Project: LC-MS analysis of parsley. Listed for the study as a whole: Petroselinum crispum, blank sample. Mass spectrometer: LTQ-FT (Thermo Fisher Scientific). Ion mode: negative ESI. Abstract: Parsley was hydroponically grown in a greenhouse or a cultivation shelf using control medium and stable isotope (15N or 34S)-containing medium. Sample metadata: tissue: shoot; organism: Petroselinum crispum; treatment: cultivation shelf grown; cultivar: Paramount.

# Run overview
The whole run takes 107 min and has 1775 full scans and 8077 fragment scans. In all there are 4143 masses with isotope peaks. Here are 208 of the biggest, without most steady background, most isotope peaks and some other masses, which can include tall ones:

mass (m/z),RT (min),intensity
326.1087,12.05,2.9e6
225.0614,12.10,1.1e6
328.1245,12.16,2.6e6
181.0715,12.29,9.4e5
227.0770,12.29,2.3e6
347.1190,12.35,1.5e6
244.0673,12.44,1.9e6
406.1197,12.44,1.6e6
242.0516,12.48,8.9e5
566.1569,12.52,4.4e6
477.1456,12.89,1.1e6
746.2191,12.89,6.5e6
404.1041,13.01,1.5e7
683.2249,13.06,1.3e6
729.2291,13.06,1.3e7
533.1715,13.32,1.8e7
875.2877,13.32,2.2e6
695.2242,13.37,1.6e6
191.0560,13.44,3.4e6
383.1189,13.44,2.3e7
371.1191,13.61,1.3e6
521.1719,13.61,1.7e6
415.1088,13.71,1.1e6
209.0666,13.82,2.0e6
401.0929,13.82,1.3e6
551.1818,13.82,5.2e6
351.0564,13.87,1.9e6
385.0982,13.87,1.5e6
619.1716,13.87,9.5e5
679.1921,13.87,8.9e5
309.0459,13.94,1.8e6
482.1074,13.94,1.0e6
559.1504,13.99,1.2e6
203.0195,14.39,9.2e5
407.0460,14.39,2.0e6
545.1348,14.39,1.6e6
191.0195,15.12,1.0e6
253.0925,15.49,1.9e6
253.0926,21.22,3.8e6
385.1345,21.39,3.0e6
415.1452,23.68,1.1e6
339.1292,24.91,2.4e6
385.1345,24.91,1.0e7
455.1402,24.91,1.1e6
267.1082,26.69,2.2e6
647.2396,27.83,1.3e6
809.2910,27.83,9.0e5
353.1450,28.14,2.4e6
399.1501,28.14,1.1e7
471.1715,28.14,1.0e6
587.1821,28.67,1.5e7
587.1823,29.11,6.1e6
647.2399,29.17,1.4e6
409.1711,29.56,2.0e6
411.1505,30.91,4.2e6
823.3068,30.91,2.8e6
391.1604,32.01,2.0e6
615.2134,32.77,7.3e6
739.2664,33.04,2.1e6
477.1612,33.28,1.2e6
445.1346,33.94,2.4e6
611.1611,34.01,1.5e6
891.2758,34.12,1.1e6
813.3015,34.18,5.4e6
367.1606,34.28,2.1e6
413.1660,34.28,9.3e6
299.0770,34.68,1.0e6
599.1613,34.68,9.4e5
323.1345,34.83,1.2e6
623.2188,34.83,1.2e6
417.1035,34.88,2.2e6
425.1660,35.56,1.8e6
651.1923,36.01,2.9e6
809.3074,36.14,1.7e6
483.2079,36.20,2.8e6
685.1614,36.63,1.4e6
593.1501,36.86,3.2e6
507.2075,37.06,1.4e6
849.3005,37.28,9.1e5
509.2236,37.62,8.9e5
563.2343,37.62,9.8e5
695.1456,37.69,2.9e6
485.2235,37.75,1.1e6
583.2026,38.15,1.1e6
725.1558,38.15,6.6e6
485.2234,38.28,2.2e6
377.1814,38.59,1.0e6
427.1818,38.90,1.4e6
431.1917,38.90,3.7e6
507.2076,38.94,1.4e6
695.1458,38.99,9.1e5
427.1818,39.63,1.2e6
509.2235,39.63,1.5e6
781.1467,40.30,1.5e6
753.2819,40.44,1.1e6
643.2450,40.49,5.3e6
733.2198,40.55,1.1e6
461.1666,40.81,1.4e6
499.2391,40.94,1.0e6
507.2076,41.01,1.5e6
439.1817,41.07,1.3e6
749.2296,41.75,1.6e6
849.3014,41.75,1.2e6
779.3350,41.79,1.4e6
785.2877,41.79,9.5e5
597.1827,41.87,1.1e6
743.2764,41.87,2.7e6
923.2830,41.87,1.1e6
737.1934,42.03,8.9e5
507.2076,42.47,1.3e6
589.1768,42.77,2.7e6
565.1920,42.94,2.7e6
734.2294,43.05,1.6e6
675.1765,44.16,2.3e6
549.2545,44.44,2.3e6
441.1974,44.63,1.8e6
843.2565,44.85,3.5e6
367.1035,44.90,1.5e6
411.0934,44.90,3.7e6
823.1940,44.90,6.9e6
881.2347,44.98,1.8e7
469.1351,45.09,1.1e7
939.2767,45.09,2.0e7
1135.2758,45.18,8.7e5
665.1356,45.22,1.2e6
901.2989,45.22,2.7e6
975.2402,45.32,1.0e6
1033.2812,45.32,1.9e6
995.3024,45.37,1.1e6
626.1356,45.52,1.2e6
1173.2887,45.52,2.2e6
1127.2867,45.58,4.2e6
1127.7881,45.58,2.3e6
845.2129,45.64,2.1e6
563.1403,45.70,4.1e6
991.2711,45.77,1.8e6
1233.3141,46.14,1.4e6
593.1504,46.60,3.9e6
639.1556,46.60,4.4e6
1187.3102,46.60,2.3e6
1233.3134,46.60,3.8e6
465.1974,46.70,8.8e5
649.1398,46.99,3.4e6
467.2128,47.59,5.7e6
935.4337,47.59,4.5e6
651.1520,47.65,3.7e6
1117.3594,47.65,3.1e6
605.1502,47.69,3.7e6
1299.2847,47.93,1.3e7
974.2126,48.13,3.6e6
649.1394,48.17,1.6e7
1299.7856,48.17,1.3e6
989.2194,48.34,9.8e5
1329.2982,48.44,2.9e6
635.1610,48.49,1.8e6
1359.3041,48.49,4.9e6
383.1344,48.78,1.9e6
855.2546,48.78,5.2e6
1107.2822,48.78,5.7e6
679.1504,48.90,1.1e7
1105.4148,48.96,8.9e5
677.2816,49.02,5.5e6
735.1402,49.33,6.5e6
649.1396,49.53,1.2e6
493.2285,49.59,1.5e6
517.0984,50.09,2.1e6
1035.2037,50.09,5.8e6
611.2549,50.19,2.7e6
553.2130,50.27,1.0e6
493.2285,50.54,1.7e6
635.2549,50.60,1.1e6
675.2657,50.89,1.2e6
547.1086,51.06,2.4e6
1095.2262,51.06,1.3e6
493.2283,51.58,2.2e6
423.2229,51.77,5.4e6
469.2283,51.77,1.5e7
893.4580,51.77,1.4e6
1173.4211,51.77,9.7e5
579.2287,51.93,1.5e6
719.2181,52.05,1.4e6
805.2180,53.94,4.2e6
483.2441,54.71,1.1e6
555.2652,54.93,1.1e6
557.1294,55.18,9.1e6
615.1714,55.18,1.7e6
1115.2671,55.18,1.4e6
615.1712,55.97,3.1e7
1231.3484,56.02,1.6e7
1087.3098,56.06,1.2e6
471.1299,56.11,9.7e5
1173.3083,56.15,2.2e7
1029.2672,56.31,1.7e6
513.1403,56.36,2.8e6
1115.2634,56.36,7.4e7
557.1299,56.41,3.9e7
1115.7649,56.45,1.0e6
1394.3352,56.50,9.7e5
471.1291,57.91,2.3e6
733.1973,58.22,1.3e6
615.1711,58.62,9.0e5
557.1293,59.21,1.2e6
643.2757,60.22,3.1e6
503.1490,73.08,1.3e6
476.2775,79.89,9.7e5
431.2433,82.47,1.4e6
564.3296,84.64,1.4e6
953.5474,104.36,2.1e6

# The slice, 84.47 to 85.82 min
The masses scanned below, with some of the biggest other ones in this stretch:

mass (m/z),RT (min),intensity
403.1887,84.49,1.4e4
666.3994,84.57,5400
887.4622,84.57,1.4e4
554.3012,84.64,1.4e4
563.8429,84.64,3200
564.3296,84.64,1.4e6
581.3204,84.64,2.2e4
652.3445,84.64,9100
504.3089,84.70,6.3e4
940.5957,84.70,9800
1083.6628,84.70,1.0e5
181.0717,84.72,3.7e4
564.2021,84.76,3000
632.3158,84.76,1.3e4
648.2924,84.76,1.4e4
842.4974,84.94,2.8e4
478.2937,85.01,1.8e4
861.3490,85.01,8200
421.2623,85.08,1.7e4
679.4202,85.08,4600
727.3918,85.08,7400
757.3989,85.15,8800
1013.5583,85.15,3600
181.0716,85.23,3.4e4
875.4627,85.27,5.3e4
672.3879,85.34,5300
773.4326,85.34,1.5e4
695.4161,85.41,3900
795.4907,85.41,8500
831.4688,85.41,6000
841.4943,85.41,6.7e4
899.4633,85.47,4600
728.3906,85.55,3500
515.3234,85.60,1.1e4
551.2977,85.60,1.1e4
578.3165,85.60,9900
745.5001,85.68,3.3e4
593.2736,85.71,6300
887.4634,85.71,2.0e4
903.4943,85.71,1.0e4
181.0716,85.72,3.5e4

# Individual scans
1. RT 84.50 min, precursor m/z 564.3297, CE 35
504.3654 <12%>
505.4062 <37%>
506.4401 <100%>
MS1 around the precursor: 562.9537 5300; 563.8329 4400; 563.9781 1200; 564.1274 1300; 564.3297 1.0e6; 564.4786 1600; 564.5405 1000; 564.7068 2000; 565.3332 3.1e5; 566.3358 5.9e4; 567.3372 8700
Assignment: Ion formula C27H51NO9P-; adduct and structure open. A better scan would help confirm this. Some main peaks are unassigned, so the spectrum may be mixed.

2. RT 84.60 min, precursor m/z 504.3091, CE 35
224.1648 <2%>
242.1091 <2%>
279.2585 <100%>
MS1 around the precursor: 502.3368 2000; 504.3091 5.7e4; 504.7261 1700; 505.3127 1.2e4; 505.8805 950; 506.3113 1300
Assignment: Ion formula C25H47NO7P-; adduct and structure open. A better scan would help confirm this.

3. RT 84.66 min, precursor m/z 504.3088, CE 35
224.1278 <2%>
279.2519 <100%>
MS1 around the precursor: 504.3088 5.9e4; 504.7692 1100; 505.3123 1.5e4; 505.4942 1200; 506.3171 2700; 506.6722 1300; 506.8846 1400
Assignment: Ion formula C25H47NO7P-; adduct and structure open. A better scan would help confirm this.

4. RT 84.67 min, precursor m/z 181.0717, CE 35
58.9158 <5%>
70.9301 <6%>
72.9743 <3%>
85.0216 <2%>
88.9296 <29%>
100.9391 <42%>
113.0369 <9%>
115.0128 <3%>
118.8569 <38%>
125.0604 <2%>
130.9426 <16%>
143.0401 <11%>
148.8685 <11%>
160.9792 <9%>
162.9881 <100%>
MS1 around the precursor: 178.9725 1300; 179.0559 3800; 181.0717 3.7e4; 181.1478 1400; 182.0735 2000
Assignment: Tentative composition C6H13O6-. Some main peaks are unassigned, so the spectrum may be mixed.

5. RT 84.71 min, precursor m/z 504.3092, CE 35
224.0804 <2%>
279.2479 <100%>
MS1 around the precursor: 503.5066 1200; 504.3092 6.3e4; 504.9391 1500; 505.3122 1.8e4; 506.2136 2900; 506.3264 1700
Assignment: Ion formula C25H47NO7P-; adduct and structure open. A better scan would help confirm this.

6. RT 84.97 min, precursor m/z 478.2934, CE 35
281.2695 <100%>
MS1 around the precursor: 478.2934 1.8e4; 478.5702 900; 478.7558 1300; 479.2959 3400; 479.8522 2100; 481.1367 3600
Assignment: Tentative composition C23H45NO7P-. A better scan would help confirm this.

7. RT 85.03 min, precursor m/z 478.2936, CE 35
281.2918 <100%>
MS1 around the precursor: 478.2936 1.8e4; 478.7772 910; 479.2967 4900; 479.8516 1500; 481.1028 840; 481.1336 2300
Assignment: Tentative composition C23H45NO7P-. A better scan would help confirm this.

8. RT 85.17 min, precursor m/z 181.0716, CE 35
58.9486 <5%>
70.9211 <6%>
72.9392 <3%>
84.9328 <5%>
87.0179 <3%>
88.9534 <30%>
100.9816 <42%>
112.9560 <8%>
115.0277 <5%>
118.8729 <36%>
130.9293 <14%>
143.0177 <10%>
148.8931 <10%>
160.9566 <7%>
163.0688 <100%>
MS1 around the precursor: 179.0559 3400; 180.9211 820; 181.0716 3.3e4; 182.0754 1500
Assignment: Tentative composition C6H13O6-. Some main peaks are unassigned, so the spectrum may be mixed.

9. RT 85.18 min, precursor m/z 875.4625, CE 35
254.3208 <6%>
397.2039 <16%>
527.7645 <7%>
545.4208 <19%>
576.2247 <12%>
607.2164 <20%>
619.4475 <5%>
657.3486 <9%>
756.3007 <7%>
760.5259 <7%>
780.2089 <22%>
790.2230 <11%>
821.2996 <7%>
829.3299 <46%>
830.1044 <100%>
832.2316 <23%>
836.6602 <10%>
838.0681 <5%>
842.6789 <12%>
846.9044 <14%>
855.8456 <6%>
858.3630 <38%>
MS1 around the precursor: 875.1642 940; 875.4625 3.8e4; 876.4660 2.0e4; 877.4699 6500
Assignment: Ion formula C43H71O18-; adduct and structure open. A better scan would help confirm this. Some main peaks are unassigned, so the spectrum may be mixed.

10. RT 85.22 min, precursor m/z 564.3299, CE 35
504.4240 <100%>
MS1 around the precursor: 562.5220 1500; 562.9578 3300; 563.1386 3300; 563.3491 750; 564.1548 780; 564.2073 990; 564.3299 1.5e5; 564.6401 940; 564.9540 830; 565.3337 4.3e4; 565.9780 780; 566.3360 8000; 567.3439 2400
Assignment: Ion formula C27H51NO9P-; adduct and structure open. A better scan would help confirm this. Some main peaks are unassigned, so the spectrum may be mixed.

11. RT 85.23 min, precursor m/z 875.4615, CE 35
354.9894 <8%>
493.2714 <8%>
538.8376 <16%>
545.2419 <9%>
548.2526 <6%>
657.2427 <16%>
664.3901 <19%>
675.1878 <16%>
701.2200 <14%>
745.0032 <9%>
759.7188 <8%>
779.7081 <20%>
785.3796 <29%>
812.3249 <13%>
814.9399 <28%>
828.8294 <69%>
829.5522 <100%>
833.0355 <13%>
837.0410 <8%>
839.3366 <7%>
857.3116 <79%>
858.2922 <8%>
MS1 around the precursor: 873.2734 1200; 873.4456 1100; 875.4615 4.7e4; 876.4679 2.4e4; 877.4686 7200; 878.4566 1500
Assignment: Ion formula C43H71O18-; adduct and structure open. A better scan would help confirm this. Some main peaks are unassigned, so the spectrum may be mixed.

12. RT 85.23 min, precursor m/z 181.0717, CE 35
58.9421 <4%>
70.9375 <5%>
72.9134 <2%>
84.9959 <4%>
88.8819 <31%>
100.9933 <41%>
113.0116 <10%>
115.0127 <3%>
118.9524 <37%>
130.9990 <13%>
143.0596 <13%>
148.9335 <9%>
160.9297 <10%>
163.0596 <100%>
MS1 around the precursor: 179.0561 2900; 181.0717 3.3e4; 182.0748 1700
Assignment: Tentative composition C6H13O6-. Some main peaks are unassigned, so the spectrum may be mixed.

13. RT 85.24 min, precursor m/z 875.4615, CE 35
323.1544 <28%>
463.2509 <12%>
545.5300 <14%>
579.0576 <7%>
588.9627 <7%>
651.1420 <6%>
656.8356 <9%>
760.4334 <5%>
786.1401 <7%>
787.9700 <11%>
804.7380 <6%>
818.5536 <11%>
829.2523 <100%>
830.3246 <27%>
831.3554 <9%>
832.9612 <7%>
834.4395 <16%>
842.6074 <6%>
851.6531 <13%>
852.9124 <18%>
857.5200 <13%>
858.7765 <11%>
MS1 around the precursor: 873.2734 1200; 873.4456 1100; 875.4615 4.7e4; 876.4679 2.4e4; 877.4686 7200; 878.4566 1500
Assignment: Ion formula C43H71O18-; adduct and structure open. A better scan would help confirm this. Some main peaks are unassigned, so the spectrum may be mixed.

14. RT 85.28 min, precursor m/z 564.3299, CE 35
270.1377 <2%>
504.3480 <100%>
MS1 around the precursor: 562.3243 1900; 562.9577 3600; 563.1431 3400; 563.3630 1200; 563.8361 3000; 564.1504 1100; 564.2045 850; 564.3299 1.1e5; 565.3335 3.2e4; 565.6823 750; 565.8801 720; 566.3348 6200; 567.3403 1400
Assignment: C27H51NO9P-; most likely C26H50NO7P as [M+HCOO]-. No structure assigned. A better scan would help confirm this.

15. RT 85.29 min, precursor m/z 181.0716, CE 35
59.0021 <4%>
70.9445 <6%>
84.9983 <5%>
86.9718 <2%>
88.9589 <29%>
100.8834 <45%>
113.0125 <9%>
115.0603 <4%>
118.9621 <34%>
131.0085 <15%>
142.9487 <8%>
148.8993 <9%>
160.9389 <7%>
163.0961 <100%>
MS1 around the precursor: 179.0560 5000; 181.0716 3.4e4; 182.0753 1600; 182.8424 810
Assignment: Tentative composition C6H13O6-. Some main peaks are unassigned, so the spectrum may be mixed.

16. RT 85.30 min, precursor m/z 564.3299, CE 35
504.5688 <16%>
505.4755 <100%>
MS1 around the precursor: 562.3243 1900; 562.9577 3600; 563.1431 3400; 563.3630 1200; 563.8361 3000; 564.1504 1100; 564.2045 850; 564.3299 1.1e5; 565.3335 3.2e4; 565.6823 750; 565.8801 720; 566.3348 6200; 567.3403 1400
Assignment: Ion formula C27H51NO9P-; adduct and structure open. A better scan would help confirm this. Some main peaks are unassigned, so the spectrum may be mixed.

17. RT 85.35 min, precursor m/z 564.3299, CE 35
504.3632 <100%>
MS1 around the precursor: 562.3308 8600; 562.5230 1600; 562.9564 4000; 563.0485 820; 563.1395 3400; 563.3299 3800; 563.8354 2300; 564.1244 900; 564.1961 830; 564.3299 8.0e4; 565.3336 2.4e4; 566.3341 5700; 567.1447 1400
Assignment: Ion formula C27H51NO9P-; adduct and structure open. A better scan would help confirm this. Some main peaks are unassigned, so the spectrum may be mixed.

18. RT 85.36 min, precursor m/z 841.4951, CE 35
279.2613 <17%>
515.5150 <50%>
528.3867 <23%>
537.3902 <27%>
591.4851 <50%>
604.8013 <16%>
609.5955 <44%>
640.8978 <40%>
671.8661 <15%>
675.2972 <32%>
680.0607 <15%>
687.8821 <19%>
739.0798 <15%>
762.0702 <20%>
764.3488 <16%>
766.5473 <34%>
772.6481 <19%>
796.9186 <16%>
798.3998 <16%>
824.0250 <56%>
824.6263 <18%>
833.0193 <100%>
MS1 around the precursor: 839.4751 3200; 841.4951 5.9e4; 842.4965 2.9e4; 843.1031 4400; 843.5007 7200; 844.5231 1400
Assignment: Tentative composition C44H73O15-. Some main peaks are unassigned, so the spectrum may be mixed.

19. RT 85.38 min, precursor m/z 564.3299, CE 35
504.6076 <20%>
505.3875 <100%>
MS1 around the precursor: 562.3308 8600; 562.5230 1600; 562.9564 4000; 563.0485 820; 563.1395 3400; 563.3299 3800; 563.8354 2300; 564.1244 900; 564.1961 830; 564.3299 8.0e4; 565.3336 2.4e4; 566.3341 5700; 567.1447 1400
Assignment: Ion formula C27H51NO9P-; adduct and structure open. A better scan would help confirm this. Some main peaks are unassigned, so the spectrum may be mixed.

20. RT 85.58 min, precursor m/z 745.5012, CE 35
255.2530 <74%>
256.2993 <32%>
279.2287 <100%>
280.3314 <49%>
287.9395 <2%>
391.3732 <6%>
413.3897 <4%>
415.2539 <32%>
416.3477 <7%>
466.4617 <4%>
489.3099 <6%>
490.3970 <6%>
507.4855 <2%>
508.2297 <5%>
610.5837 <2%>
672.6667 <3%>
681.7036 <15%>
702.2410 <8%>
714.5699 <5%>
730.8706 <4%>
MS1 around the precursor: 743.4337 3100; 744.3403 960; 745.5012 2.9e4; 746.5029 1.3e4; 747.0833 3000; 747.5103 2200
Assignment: C40H74O10P-; most likely C40H75O10P as [M-H]-. No structure assigned. Some main peaks are unassigned, so the spectrum may be mixed.

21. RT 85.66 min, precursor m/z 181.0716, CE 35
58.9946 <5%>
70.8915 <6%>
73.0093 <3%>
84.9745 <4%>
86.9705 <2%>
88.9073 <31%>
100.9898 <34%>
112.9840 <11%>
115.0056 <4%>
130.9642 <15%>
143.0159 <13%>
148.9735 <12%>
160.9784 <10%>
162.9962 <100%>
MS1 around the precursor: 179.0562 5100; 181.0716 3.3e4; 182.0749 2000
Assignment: Tentative composition C6H13O6-. Some main peaks are unassigned, so the spectrum may be mixed.

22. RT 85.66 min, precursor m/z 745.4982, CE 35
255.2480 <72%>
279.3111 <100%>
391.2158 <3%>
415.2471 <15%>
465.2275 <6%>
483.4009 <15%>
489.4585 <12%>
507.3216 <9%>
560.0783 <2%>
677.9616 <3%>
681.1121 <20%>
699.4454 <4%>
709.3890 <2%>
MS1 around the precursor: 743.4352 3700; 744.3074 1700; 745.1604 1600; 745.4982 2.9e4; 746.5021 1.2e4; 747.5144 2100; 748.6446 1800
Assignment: Tentative composition C40H74O10P-. A better scan would help confirm this. Some main peaks are unassigned, so the spectrum may be mixed.

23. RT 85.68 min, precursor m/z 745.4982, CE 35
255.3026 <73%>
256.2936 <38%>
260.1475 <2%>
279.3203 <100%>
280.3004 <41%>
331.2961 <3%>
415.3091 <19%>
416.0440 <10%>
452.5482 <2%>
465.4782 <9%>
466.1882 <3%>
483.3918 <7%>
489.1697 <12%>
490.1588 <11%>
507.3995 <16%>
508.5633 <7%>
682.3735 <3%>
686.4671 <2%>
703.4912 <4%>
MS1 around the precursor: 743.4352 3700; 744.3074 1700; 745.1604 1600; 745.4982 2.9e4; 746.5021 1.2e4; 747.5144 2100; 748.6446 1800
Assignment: Tentative composition C40H74O10P-. A better scan would help confirm this. Some main peaks are unassigned, so the spectrum may be mixed.

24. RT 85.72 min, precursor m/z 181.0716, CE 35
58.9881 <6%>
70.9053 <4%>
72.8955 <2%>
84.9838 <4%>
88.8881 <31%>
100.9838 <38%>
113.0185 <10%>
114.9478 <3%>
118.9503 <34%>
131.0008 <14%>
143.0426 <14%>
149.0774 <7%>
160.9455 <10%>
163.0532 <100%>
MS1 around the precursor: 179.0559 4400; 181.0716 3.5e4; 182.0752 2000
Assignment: Tentative composition C6H13O6-. Some main peaks are unassigned, so the spectrum may be mixed.

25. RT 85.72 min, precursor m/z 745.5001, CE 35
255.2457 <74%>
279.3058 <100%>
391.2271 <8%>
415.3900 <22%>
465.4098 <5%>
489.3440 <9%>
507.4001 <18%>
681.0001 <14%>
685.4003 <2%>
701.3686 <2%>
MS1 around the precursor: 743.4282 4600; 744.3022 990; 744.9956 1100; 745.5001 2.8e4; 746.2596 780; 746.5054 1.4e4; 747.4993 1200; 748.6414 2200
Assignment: Tentative composition C40H74O10P-. A better scan would help confirm this.

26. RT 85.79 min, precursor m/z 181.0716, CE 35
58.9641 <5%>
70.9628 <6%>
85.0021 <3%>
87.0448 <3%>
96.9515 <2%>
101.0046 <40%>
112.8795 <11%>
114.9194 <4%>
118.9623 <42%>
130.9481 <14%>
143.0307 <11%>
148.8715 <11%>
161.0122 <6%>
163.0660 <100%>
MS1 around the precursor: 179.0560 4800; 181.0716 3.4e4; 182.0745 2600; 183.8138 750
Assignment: C6H13O6-; most likely C6H14O6 as [M-H]-. No structure assigned. Some main peaks are unassigned, so the spectrum may be mixed.

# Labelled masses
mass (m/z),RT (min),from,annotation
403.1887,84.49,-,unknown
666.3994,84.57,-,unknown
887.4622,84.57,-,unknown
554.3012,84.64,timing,probably [M+Cl]- of the molecule that gives 564.3296 (C26H50NO7P)
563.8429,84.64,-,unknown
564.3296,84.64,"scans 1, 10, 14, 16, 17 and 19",probably C26H50NO7P [M+HCOO]-
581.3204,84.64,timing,probably [M+NO3]- of the molecule that gives 564.3296 (C26H50NO7P)
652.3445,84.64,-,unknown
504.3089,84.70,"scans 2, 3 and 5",probably C25H47NO7P-
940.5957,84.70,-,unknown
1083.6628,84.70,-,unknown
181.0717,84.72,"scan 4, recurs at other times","tentatively C6H13O6- (the spectrum may be mixed) (perhaps background, or a peak's tail)"
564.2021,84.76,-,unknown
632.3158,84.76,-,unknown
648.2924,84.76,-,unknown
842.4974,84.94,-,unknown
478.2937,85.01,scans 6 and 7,tentatively C23H45NO7P-
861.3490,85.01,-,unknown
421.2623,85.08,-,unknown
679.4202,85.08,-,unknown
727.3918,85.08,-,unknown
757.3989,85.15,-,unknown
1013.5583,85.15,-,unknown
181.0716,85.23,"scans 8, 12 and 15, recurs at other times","tentatively C6H13O6- (the spectrum may be mixed) (perhaps background, or a peak's tail)"
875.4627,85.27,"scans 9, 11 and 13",probably C43H71O18- (the spectrum may be mixed)
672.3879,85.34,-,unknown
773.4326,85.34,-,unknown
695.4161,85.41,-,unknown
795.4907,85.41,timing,probably [M-H]- of the molecule that gives 841.4943 (tentatively C43H72O13)
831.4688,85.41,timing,probably [M+Cl]- of the molecule that gives 841.4943 (tentatively C43H72O13)
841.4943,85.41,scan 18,"tentatively C44H73O15- (the spectrum may be mixed), which with 795.4907 and 831.4688 fits [M+HCOO]- of C43H72O13"
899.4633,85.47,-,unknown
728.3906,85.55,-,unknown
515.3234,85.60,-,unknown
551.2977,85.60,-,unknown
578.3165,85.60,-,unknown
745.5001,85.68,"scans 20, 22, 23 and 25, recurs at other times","probably C40H75O10P [M-H]- (the spectrum may be mixed) (perhaps background, or a peak's tail)"
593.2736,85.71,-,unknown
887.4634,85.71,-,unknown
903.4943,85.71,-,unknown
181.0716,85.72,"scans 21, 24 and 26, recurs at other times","probably C6H14O6 [M-H]- (the spectrum may be mixed) (perhaps background, or a peak's tail)"

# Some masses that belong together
- At 84.64 min, 3 masses probably come from one molecule, C26H50NO7P: 564.3296 [M+HCOO]-, 554.3012 [M+Cl]- and 581.3204 [M+NO3]-.
- At 85.41 min, 3 masses probably come from one molecule, C43H72O13: 841.4943 [M+HCOO]-, 795.4907 [M-H]- and 831.4688 [M+Cl]-.